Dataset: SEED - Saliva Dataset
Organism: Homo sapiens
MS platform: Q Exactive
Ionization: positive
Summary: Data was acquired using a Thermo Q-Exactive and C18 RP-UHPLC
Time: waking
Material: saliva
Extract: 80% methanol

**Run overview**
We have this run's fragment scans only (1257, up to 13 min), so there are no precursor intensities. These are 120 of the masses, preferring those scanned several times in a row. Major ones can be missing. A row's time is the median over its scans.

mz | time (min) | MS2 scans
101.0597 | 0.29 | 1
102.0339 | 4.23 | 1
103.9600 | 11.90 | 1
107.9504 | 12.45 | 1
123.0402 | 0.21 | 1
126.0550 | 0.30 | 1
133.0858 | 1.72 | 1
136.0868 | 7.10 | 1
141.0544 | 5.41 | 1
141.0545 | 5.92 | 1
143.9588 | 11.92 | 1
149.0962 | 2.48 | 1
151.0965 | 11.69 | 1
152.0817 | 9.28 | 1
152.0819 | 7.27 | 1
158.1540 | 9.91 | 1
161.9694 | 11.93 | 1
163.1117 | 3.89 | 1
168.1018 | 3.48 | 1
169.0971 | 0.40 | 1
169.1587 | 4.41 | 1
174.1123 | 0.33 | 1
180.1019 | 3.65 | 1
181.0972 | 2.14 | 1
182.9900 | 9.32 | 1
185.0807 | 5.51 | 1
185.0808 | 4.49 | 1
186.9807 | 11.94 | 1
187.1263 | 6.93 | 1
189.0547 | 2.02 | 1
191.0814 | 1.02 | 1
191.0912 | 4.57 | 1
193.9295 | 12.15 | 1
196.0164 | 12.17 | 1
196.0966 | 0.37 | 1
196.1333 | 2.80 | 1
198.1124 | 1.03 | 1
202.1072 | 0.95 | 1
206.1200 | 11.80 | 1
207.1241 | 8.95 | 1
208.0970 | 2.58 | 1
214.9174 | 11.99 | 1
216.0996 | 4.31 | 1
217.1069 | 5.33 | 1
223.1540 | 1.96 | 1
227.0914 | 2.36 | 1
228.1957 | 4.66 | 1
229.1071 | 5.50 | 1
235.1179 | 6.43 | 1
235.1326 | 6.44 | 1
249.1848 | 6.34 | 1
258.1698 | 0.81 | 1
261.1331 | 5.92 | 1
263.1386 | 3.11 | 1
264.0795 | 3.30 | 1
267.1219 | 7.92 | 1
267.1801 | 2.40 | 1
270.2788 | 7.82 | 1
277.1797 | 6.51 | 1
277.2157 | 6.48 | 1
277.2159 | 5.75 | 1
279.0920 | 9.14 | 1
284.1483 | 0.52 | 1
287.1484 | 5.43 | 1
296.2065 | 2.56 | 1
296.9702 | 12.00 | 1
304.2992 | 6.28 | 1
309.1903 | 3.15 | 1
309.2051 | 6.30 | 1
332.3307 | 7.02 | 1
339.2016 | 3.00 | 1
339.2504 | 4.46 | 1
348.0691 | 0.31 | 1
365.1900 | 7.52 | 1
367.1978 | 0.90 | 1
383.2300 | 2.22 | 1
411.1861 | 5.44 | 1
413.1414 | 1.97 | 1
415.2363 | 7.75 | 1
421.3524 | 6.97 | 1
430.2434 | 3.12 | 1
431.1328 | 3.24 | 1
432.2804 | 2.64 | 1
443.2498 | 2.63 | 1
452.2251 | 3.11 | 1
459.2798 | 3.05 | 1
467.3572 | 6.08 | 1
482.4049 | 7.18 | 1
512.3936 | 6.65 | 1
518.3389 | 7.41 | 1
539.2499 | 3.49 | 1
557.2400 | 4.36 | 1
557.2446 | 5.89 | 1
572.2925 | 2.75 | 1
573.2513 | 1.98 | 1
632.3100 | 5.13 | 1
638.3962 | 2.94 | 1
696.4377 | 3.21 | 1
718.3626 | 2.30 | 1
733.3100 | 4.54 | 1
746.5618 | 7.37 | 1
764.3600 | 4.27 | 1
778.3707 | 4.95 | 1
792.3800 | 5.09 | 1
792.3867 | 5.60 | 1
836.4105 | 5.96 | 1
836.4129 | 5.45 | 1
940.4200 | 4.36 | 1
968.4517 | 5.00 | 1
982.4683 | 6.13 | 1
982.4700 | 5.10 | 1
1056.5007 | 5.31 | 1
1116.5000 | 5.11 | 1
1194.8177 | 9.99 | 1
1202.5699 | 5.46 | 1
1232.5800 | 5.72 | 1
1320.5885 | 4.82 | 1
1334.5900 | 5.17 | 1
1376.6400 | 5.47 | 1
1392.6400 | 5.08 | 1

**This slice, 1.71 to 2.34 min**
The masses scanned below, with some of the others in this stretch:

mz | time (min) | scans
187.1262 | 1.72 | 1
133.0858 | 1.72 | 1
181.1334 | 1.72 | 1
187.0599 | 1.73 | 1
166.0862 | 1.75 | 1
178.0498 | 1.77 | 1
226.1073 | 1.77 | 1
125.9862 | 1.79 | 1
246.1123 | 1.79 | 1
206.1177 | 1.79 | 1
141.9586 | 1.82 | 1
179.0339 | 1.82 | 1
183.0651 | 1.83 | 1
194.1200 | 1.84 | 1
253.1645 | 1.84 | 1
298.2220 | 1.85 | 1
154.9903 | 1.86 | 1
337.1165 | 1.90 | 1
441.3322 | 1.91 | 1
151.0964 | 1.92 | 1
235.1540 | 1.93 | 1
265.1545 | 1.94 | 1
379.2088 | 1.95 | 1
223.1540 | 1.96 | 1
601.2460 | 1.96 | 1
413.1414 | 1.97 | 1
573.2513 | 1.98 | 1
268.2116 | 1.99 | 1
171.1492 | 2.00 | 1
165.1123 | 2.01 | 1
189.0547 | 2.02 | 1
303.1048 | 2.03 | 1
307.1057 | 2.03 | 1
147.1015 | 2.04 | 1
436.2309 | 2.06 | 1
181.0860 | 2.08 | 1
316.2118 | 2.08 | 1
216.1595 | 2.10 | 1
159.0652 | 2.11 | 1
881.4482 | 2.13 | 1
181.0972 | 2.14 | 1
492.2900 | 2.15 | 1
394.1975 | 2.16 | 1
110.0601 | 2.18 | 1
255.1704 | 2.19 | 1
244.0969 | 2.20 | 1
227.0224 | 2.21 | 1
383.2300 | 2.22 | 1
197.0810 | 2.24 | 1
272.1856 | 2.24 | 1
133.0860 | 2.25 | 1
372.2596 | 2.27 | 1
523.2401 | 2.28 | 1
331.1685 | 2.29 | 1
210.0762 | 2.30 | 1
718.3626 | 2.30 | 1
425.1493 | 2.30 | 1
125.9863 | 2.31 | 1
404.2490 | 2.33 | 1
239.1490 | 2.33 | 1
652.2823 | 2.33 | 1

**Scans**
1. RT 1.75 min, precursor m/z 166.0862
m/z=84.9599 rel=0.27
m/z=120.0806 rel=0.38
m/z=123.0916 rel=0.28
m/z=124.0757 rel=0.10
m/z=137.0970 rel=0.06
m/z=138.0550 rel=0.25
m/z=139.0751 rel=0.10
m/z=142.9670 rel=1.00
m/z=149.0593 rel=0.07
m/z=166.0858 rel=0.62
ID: Ion C9H12NO2+, likely [M+H]+ of C9H11NO2; structure open.

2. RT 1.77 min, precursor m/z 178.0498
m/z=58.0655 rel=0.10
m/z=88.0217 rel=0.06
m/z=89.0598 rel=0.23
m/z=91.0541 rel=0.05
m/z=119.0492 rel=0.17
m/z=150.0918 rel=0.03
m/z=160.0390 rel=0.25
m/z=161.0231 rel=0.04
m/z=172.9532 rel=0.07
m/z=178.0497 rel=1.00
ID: Ion formula C9H8NO3+; adduct and structure open.

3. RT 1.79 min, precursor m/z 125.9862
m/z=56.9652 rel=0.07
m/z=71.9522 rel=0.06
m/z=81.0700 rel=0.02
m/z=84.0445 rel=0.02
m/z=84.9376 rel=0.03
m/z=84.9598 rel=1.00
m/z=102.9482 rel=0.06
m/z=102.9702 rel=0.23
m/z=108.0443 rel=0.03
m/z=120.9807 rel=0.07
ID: Reads as calcium adduct ion (CaC3H4NO2+).

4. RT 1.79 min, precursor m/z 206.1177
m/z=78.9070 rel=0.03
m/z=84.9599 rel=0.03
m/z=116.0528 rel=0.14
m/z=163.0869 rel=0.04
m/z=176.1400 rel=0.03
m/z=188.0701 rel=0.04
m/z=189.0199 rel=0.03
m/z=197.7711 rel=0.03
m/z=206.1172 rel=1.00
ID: Ion formula probably C12H16NO2+. A better scan would help confirm this.

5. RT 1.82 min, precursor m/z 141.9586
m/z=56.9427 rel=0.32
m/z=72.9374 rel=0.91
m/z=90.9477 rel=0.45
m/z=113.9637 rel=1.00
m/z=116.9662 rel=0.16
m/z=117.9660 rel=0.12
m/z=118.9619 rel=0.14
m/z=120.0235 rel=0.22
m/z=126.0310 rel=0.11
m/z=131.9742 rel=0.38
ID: Reads as inorganic or metal-containing ion.

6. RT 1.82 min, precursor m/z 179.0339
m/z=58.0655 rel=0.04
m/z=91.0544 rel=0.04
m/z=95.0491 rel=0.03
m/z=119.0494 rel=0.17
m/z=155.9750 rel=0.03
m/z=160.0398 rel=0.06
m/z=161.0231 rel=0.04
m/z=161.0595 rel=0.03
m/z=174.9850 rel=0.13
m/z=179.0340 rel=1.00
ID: Ion C9H7O4+, likely [M+H]+ of C9H6O4; structure open.

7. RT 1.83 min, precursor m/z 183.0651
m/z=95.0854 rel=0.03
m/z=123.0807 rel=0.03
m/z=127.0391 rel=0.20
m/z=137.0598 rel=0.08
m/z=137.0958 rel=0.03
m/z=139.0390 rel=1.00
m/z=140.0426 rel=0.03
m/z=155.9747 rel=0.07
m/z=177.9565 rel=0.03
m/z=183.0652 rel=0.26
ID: Ion C9H11O4+, likely [M+H]+ of C9H10O4; structure open.
Ranked candidates for C9H10O4 [M+H]+:
  2-(hydroxymethyl)-2,3-dihydro-1,4-benzodioxin-6-ol, OCC1COc2cc(O)ccc2O1: 4%
  3-(2,4,6-trihydroxyphenyl)propanal, O=CCCc1c(O)cc(O)cc1O: 3%
  3,4-dihydro-2H-chromene-3,5,7-triol, Oc1cc(O)c2c(c1)OCC(O)C2: 3%
  something else: 90%
Peak assignments:
  127.0391 = C6H7O3+
  137.0598 = C8H9O2+
  139.0390 = C7H7O3+
  183.0652 = precursor

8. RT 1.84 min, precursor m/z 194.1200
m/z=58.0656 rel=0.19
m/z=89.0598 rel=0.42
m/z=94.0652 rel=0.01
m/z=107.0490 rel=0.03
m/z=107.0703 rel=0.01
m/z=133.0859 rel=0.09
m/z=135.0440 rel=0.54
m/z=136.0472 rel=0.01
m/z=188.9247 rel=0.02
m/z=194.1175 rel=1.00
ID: Ion C11H16NO2+, likely [M+H]+ of C11H15NO2; structure open.
Ranked candidates for C11H15NO2 [M+H]+:
  Butyl 4-aminobenzoate, CCCCOC(=O)c1ccc(N)cc1: 20%
  pentyl pyridine-4-carboxylate, CCCCCOC(=O)c1ccncc1: 4%
  something else: 76%
Peak assignments:
  58.0656 = C3H8N+
  107.0490 = C7H7O+
  135.0440 = C8H7O2+
  194.1175 = precursor

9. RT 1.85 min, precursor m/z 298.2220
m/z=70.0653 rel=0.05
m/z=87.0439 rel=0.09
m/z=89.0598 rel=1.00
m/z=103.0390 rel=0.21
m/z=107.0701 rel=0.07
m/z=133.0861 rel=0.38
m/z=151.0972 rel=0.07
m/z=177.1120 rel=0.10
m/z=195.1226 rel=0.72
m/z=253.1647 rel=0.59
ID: Ion formula probably C13H32NO6+.
Peak assignments:
  87.0439 = C4H7O2+
  89.0598 = C4H9O2+
  103.0390 = C4H7O3+
  107.0701 = C4H11O3+
  133.0861 = C6H13O3+
  151.0972 = C6H15O4+
  195.1226 = C8H19O5+
  253.1647 = C11H25O6+

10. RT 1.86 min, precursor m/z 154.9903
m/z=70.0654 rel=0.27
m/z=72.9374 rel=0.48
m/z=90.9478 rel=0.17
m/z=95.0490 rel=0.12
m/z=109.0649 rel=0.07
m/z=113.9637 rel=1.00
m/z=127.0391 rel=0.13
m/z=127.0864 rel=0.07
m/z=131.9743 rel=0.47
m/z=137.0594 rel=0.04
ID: Reads as inorganic or metal-containing ion.

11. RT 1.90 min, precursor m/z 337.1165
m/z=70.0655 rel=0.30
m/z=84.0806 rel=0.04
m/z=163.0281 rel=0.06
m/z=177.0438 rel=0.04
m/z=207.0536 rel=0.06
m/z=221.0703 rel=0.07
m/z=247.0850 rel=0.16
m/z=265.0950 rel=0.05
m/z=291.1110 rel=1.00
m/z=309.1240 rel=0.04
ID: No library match. Ranked ion formulas (unconfirmed): C11H21N4O6S+, score 0.15. Neutral losses: CH2O2 to 291.1110. By mass alone: 70.0655 C4H8N+. Commonly read as 70.0655 (proline immonium), though other structures fit.

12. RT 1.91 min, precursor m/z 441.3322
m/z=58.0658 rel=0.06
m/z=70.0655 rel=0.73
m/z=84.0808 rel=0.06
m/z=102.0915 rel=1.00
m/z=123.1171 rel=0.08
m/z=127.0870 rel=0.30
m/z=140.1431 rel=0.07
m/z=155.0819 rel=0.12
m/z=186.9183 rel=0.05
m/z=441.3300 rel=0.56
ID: Ion C24H45N2O5+, likely [M+H]+ of C24H44N2O5; structure open.
Peak assignments:
  58.0658 = C3H8N+
  70.0655 = C4H8N+
  84.0808 = C5H10N+
  102.0915 = C5H12NO+
  123.1171 = C9H15+
  127.0870 = C6H11N2O+
  140.1431 = C9H18N+
  155.0819 = C7H11N2O2+
  441.3300 = precursor

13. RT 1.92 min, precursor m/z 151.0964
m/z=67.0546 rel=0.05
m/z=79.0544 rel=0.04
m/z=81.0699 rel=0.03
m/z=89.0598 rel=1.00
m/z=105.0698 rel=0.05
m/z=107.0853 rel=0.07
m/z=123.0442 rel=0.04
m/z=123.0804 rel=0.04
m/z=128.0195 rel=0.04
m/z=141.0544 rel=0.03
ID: Tentatively Triethylene glycol, OCCOCCOCCO or a related isomer (C6H14O4, [M+H]+).
Ranked candidates for C6H14O4 [M+H]+:
  Triethylene glycol, OCCOCCOCCO: 47%
  something else: 53%
Peak assignments:
  67.0546 = C5H7+
  89.0598 = C4H9O2+

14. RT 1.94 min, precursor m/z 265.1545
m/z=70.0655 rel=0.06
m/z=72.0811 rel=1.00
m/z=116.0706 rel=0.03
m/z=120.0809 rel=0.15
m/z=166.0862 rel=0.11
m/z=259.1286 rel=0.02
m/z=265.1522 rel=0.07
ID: [M+H]+ of C14H20N2O3; probably Valylphenylalanine, CC(C)C(N)C(=O)NC(Cc1ccccc1)C(=O)O or a near isomer. Likely class: Carboxylic acids and derivatives.
Peak assignments:
  70.0655 = C4H8N+
  72.0811 = C4H10N+
  120.0809 = C8H10N+
  166.0862 = C9H12NO2+
  265.1522 = precursor

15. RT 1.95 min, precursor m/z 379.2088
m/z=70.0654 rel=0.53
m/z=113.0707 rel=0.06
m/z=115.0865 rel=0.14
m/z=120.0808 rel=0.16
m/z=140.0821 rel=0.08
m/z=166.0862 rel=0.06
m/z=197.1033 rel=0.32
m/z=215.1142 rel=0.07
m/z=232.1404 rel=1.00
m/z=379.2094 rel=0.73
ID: Tentatively Gly-Arg-Phe, NCC(=O)NC(CCCN=C(N)N)C(=O)NC(Cc1ccccc1)C(=O)O or a related isomer (C17H26N6O4, [M+H]+).
Peak assignments:
  70.0654 = C4H8N+
  113.0707 = C5H9N2O+
  115.0865 = C5H11N2O+
  120.0808 = C8H10N+
  140.0821 = C6H10N3O+
  166.0862 = C9H12NO2+
  197.1033 = C8H13N4O2+
  215.1142 = C8H15N4O3+
  232.1404 = C8H18N5O3+
  379.2094 = precursor

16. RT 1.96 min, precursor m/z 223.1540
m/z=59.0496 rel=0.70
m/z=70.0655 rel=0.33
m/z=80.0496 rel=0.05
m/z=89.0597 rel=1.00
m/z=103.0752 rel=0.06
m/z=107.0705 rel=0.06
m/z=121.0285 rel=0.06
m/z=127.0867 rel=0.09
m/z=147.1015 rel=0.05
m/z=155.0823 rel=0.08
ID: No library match. Formula: undetermined. By mass alone: 127.0867 C6H11N2O+, 107.0705 C4H11O3+, 103.0752 C5H11O2+, 89.0597 C4H9O2+, 70.0655 C4H8N+, 59.0496 C3H7O+. Commonly read as 89.0597 (polyethylene glycol unit), 70.0655 (proline immonium), though other structures fit.

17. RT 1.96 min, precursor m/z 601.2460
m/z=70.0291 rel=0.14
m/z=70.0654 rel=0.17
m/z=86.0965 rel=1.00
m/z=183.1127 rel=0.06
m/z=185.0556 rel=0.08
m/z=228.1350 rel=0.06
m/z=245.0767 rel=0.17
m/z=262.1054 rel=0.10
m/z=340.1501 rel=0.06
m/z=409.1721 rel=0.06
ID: Ion C24H37N6O12+, likely [M+H]+ of C24H36N6O12; structure open.
Ranked candidates for C24H36N6O12 [M+H]+:
  CC(C)CC(NC(=O)C(CC(=O)O)NC(=O)C1CCC(=O)N1)C(=O)NC(CC(N)=O)C(=O)NC(CCC(=O)O)C(=O)O (in silico): 16%
  something else: 84%
Peak assignments:
  70.0291 = C3H4NO+
  70.0654 = C4H8N+
  86.0965 = C5H12N+
  183.1127 = C9H15N2O2+
  185.0556 = C7H9N2O4+
  228.1350 = C10H18N3O3+
  245.0767 = C9H13N2O6+
  340.1501 = C15H22N3O6+

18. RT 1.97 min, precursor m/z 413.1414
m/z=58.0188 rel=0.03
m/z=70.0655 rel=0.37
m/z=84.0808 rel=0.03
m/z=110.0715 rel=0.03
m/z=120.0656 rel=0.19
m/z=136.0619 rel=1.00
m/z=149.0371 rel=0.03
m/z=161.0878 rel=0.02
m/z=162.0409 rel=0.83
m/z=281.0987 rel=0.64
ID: Likely N6-Threonylcarbamoyladenosine, CC(O)C(NC(=O)Nc1ncnc2c1ncn2C1OC(CO)C(O)C1O)C(=O)O (C15H20N6O8, [M+H]+).
Ranked candidates for C15H20N6O8 [M+H]+:
  N6-Threonylcarbamoyladenosine, CC(O)C(NC(=O)Nc1ncnc2c1ncn2C1OC(CO)C(O)C1O)C(=O)O: 75%
  something else: 25%
Peak assignments:
  70.0655 = C4H8N+
  120.0656 = C4H10NO3+
  136.0619 = C5H6N5+ protonated adenine
  162.0409 = C6H4N5O+
  281.0987 = C10H13N6O4+

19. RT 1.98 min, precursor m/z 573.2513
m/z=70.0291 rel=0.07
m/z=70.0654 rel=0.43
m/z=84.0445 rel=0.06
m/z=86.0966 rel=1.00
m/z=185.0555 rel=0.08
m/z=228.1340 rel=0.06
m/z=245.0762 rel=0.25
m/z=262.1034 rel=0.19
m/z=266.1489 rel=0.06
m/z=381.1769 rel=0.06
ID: Ion C23H37N6O11+, likely [M+H]+ of C23H36N6O11; structure open.
Peak assignments:
  70.0291 = C3H4NO+
  70.0654 = C4H8N+
  84.0445 = C4H6NO+
  86.0966 = C5H12N+
  185.0555 = C7H9N2O4+
  228.1340 = C10H18N3O3+
  245.0762 = C9H13N2O6+
  262.1034 = C9H16N3O6+

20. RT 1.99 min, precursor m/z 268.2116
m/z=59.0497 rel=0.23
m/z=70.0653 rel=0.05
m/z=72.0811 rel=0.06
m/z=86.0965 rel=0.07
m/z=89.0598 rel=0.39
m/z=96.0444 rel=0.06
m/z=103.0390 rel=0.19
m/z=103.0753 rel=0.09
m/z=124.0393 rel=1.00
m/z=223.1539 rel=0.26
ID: Ion formula probably C12H30NO5+. The call may need more than this one scan.
Peak assignments:
  59.0497 = C3H7O+
  89.0598 = C4H9O2+
  103.0390 = C4H7O3+
  103.0753 = C5H11O2+
  223.1539 = C10H23O5+

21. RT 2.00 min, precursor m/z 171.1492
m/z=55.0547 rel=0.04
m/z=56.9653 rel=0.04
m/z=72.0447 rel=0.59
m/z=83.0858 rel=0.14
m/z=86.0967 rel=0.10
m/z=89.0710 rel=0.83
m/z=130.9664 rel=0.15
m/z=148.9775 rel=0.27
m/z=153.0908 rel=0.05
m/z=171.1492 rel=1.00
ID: [M+H]+ of C9H18N2O; best candidate, uncertain: 3-Cyclohexyl-1,1-dimethylurea, CN(C)C(=O)NC1CCCCC1.
Ranked candidates for C9H18N2O [M+H]+:
  3-Cyclohexyl-1,1-dimethylurea, CN(C)C(=O)NC1CCCCC1: 56%
  something else: 44%
Peak assignments:
  55.0547 = C4H7+
  72.0447 = C3H6NO+
  83.0858 = C6H11+
  86.0967 = C5H12N+
  89.0710 = C3H9N2O+
  171.1492 = precursor

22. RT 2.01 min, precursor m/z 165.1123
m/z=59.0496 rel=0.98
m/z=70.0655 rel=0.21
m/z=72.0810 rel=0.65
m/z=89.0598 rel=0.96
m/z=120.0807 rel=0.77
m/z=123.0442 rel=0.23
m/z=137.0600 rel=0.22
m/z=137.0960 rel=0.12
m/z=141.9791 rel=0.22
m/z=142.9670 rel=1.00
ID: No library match. Formula: undetermined. By mass alone: 120.0807 C8H10N+, 89.0598 C4H9O2+, 72.0810 C4H10N+, 70.0655 C4H8N+, 59.0496 C3H7O+. Commonly read as 120.0807 (phenylalanine immonium), 89.0598 (polyethylene glycol unit), 70.0655 (proline immonium), though other structures fit.

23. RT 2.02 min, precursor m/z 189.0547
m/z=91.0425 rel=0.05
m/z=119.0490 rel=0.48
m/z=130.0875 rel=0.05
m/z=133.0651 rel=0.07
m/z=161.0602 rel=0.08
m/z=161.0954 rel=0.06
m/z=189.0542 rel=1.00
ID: Ion C11H9O3+, likely [M+H]+ of C11H8O3; structure open.
Ranked candidates for C11H8O3 [M+H]+:
  4-hydroxy-6-methylnaphthalene-1,2-dione, Cc1ccc2c(c1)C(O)=CC(=O)C2=O: 27%
  4-hydroxy-5-methylnaphthalene-1,2-dione, Cc1cccc2c1C(O)=CC(=O)C2=O: 18%
  4-hydroxy-7-methylnaphthalene-1,2-dione, Cc1ccc2c(c1)C(=O)C(=O)C=C2O: 13%
  something else: 42%
Peak assignments:
  119.0490 = C8H7O+
  133.0651 = C9H9O+
  161.0602 = C10H9O2+
  189.0542 = precursor

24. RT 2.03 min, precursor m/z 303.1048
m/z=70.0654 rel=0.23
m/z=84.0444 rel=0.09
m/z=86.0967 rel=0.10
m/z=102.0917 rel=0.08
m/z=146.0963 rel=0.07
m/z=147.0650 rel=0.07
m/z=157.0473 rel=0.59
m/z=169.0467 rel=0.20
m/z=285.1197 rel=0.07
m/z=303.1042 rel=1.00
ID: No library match. Formula: undetermined. Neutral losses: C6H10O4 to 157.0473. By mass alone: 102.0917 C5H12NO+, 86.0967 C5H12N+, 84.0444 C4H6NO+, 70.0654 C4H8N+. Commonly read as 86.0967 (leucine or isoleucine immonium), 70.0654 (proline immonium), though other structures fit.

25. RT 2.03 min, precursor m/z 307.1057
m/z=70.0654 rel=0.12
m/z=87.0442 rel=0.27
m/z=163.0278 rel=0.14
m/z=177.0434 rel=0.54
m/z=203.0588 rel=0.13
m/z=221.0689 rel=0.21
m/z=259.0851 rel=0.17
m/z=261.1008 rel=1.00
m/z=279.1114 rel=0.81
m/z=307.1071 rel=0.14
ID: Reads as metal adduct ion.

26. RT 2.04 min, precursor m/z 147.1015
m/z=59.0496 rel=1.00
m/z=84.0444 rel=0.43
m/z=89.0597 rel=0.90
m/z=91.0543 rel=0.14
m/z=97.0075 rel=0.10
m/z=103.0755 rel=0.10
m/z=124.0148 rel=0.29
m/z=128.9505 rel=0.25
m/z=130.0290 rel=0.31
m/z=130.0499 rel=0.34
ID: Ion C7H15O3+, likely [M+H]+ of C7H14O3; structure open.
Ranked candidates for C7H14O3 [M+H]+:
  2-(2-prop-1-en-2-yloxyethoxy)ethanol, C=C(C)OCCOCCO: 12%
  2-(2-prop-2-enoxyethoxy)ethanol, C=CCOCCOCCO: 11%
  1,4,7-trioxecane, C1COCCOCCOC1: 4%
  2,2-dimethyl-1,3,6-trioxocane, CC1(C)OCCOCCO1: 4%
  something else: 69%
Peak assignments:
  59.0496 = C3H7O+
  89.0597 = C4H9O2+
  103.0755 = C5H11O2+

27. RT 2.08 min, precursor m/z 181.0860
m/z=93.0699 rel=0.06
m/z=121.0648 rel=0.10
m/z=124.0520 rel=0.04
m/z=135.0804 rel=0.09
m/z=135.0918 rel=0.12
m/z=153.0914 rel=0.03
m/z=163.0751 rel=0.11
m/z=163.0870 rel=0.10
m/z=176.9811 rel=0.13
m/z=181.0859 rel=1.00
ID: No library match. Formula: undetermined. Neutral losses: H2O to 163.0751, CO to 153.0914, CH2O2 to 135.0804, C2H4O2 to 121.0648. By mass alone: 153.0914 C9H13O2+, 135.0918 C8H11N2+, 135.0804 C9H11O+, 121.0648 C8H9O+, 93.0699 C7H9+.

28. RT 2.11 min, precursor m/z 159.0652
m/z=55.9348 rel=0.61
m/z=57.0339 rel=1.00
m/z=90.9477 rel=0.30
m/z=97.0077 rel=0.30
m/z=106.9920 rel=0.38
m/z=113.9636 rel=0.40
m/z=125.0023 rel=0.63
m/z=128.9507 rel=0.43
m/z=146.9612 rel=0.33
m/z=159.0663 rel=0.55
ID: Ion formula probably C7H11O4+. A better scan would help confirm this. Much of the strong signal is not assigned to this ion.

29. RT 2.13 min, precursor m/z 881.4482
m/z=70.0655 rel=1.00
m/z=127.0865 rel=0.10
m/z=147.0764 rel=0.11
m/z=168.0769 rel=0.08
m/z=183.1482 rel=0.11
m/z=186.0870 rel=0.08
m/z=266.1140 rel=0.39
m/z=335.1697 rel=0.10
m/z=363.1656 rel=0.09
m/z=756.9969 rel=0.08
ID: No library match. Formula: undetermined. By mass alone: 168.0769 C7H10N3O2+, 147.0764 C5H11N2O3+, 127.0865 C6H11N2O+, 70.0655 C4H8N+. Commonly read as 70.0655 (proline immonium), though other structures fit.

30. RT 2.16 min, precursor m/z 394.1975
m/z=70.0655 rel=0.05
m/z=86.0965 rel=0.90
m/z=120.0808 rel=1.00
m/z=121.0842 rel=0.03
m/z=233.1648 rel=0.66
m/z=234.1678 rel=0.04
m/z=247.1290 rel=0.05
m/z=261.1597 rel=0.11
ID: Tentatively Ile-Phe-Asp, CCC(C)C(N)C(=O)NC(Cc1ccccc1)C(=O)NC(CC(=O)O)C(=O)O or a related isomer (C19H27N3O6, [M+H]+).
Peak assignments:
  70.0655 = C4H8N+
  86.0965 = C5H12N+
  120.0808 = C8H10N+
  233.1648 = C14H21N2O+
  247.1290 = C10H19N2O5+
  261.1597 = C15H21N2O2+

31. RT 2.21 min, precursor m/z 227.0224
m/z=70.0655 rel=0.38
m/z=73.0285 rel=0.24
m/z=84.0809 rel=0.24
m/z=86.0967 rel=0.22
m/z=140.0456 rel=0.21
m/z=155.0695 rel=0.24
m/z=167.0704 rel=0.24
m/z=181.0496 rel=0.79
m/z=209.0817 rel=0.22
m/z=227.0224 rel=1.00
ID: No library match. Formula: undetermined. By mass alone: 140.0456 C5H6N3O2+, 73.0285 C3H5O2+.

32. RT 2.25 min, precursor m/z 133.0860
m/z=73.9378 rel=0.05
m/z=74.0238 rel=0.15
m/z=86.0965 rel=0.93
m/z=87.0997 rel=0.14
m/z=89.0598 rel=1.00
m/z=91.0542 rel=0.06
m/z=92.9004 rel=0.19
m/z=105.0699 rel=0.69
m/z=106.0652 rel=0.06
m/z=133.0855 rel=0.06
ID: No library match. Formula: undetermined. By mass alone: 89.0598 C4H9O2+, 74.0238 C2H4NO2+. Commonly read as 89.0598 (polyethylene glycol unit), though other structures fit.

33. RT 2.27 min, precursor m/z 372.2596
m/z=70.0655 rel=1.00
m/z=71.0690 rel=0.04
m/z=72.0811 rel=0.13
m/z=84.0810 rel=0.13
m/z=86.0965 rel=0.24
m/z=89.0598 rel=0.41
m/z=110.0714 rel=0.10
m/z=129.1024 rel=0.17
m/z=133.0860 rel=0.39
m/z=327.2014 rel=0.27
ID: Ion formula C16H38NO8+; adduct and structure open. A better scan would help confirm this.
Peak assignments:
  89.0598 = C4H9O2+
  133.0860 = C6H13O3+
  327.2014 = C14H31O8+

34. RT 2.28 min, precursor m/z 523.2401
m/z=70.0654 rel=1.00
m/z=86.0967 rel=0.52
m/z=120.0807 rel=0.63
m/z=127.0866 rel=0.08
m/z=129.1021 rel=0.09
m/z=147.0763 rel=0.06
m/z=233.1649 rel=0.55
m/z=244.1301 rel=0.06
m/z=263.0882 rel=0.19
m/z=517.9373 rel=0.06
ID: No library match. Formula: undetermined. By mass alone: 147.0763 C5H11N2O3+, 129.1021 C6H13N2O+, 127.0866 C6H11N2O+, 120.0807 C8H10N+, 86.0967 C5H12N+, 70.0654 C4H8N+. Commonly read as 120.0807 (phenylalanine immonium), 86.0967 (leucine or isoleucine immonium), 70.0654 (proline immonium), though other structures fit.

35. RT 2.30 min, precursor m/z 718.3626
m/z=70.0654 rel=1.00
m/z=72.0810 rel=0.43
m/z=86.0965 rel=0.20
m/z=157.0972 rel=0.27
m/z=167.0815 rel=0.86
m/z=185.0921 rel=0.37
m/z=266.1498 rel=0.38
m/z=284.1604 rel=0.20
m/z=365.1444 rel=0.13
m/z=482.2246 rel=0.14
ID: Ion C30H52N7O13+, likely [M+H]+ of C30H51N7O13; structure open.
Peak assignments:
  70.0654 = C4H8N+
  72.0810 = C4H10N+
  86.0965 = C5H12N+
  157.0972 = C7H13N2O2+
  167.0815 = C8H11N2O2+
  185.0921 = C8H13N2O3+
  266.1498 = C13H20N3O3+
  284.1604 = C13H22N3O4+

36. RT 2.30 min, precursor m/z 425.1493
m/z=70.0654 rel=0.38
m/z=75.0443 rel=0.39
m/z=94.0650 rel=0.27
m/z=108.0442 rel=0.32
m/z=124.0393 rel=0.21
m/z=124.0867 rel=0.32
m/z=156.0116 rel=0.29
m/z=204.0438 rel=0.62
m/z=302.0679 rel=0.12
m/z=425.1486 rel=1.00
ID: Ion formula probably C18H25N4O6S+.
Ranked candidates for C18H24N4O6S [M+H]+:
  Cc1cc(C)nc(NS(=O)(=O)c2ccc(NC3OC(C)C(O)C(O)C3O)cc2)n1 (in silico): 16%
  something else: 84%
Peak assignments:
  70.0654 = C4H8N+
  75.0443 = C3H7O2+
  94.0650 = C6H8N+
  108.0442 = C6H6NO+
  124.0393 = C6H6NO2+
  124.0867 = C6H10N3+
  156.0116 = C6H6NO2S+
  302.0679 = C10H14N4O5S+•
  425.1486 = precursor

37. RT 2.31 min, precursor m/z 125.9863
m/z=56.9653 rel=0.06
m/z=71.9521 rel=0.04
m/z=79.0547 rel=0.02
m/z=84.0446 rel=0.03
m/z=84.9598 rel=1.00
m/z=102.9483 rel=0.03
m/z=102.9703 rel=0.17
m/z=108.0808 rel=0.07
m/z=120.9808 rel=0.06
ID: Reads as calcium adduct ion (CaC3H4NO2+).

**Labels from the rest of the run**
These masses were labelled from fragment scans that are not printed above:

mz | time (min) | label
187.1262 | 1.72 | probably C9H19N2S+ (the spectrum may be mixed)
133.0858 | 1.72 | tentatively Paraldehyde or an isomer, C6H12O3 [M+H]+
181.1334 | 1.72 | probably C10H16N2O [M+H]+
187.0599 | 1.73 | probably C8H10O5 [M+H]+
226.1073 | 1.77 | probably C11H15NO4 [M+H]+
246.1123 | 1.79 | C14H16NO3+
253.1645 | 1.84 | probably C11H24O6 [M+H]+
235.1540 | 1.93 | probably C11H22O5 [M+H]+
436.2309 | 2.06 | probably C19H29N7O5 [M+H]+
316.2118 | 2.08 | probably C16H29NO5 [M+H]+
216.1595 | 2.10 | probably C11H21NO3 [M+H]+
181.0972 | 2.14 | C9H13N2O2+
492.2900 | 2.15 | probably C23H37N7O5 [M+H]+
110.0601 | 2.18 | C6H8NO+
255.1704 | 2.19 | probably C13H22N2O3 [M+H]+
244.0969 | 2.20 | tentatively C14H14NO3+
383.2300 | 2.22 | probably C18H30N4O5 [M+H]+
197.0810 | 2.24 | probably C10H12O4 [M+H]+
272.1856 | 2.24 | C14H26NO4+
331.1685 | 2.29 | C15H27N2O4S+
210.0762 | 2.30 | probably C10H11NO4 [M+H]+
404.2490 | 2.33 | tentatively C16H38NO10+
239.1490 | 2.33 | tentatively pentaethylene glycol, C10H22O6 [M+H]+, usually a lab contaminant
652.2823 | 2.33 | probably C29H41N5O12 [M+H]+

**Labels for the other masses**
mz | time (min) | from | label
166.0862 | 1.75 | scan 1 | probably C9H11NO2 [M+H]+
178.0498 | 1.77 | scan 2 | probably C9H8NO3+
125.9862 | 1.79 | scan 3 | probably a calcium adduct ion
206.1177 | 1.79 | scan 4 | tentatively C12H16NO2+
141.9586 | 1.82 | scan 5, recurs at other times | probably an inorganic or metal-containing ion (perhaps background, or a peak's tail)
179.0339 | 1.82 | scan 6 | probably C9H6O4 [M+H]+
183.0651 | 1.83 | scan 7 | probably C9H10O4 [M+H]+
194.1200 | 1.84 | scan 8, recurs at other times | probably C11H15NO2 [M+H]+ (perhaps background, or a peak's tail)
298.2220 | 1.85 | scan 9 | tentatively C13H32NO6+
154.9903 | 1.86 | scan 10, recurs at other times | probably an inorganic or metal-containing ion (perhaps background, or a peak's tail)
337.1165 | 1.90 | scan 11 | unassigned
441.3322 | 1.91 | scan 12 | probably C24H44N2O5 [M+H]+
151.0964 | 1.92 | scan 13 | tentatively Triethylene glycol or an isomer, C6H14O4 [M+H]+, usually a lab contaminant
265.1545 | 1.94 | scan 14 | likely Valylphenylalanine or an isomer, C14H20N2O3 [M+H]+
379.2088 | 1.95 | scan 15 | tentatively Gly-Arg-Phe or an isomer, C17H26N6O4 [M+H]+
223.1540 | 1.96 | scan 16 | unassigned
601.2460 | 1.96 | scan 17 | probably C24H36N6O12 [M+H]+
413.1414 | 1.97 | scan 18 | likely N6-Threonylcarbamoyladenosine, C15H20N6O8 [M+H]+
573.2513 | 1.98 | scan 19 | probably C23H36N6O11 [M+H]+
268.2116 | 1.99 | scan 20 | tentatively C12H30NO5+
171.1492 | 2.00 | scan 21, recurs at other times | tentatively 3-Cyclohexyl-1,1-dimethylurea, C9H18N2O [M+H]+ (perhaps background, or a peak's tail)
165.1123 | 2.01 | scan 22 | unassigned
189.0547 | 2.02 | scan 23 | probably C11H8O3 [M+H]+
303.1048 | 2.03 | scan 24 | unassigned
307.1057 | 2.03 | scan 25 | probably a metal adduct ion
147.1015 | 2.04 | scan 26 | probably C7H14O3 [M+H]+
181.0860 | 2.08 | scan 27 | unassigned
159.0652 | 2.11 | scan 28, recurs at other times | tentatively C7H11O4+ (the spectrum may be mixed) (perhaps background, or a peak's tail)
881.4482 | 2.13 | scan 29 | unassigned
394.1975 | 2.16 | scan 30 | tentatively Ile-Phe-Asp or an isomer, C19H27N3O6 [M+H]+
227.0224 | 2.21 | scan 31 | unassigned
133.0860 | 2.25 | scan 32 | unassigned
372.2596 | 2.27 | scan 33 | probably C16H38NO8+
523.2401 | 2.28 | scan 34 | unassigned
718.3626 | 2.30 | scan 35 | probably C30H51N7O13 [M+H]+
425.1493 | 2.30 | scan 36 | tentatively C18H25N4O6S+
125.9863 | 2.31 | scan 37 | probably a calcium adduct ion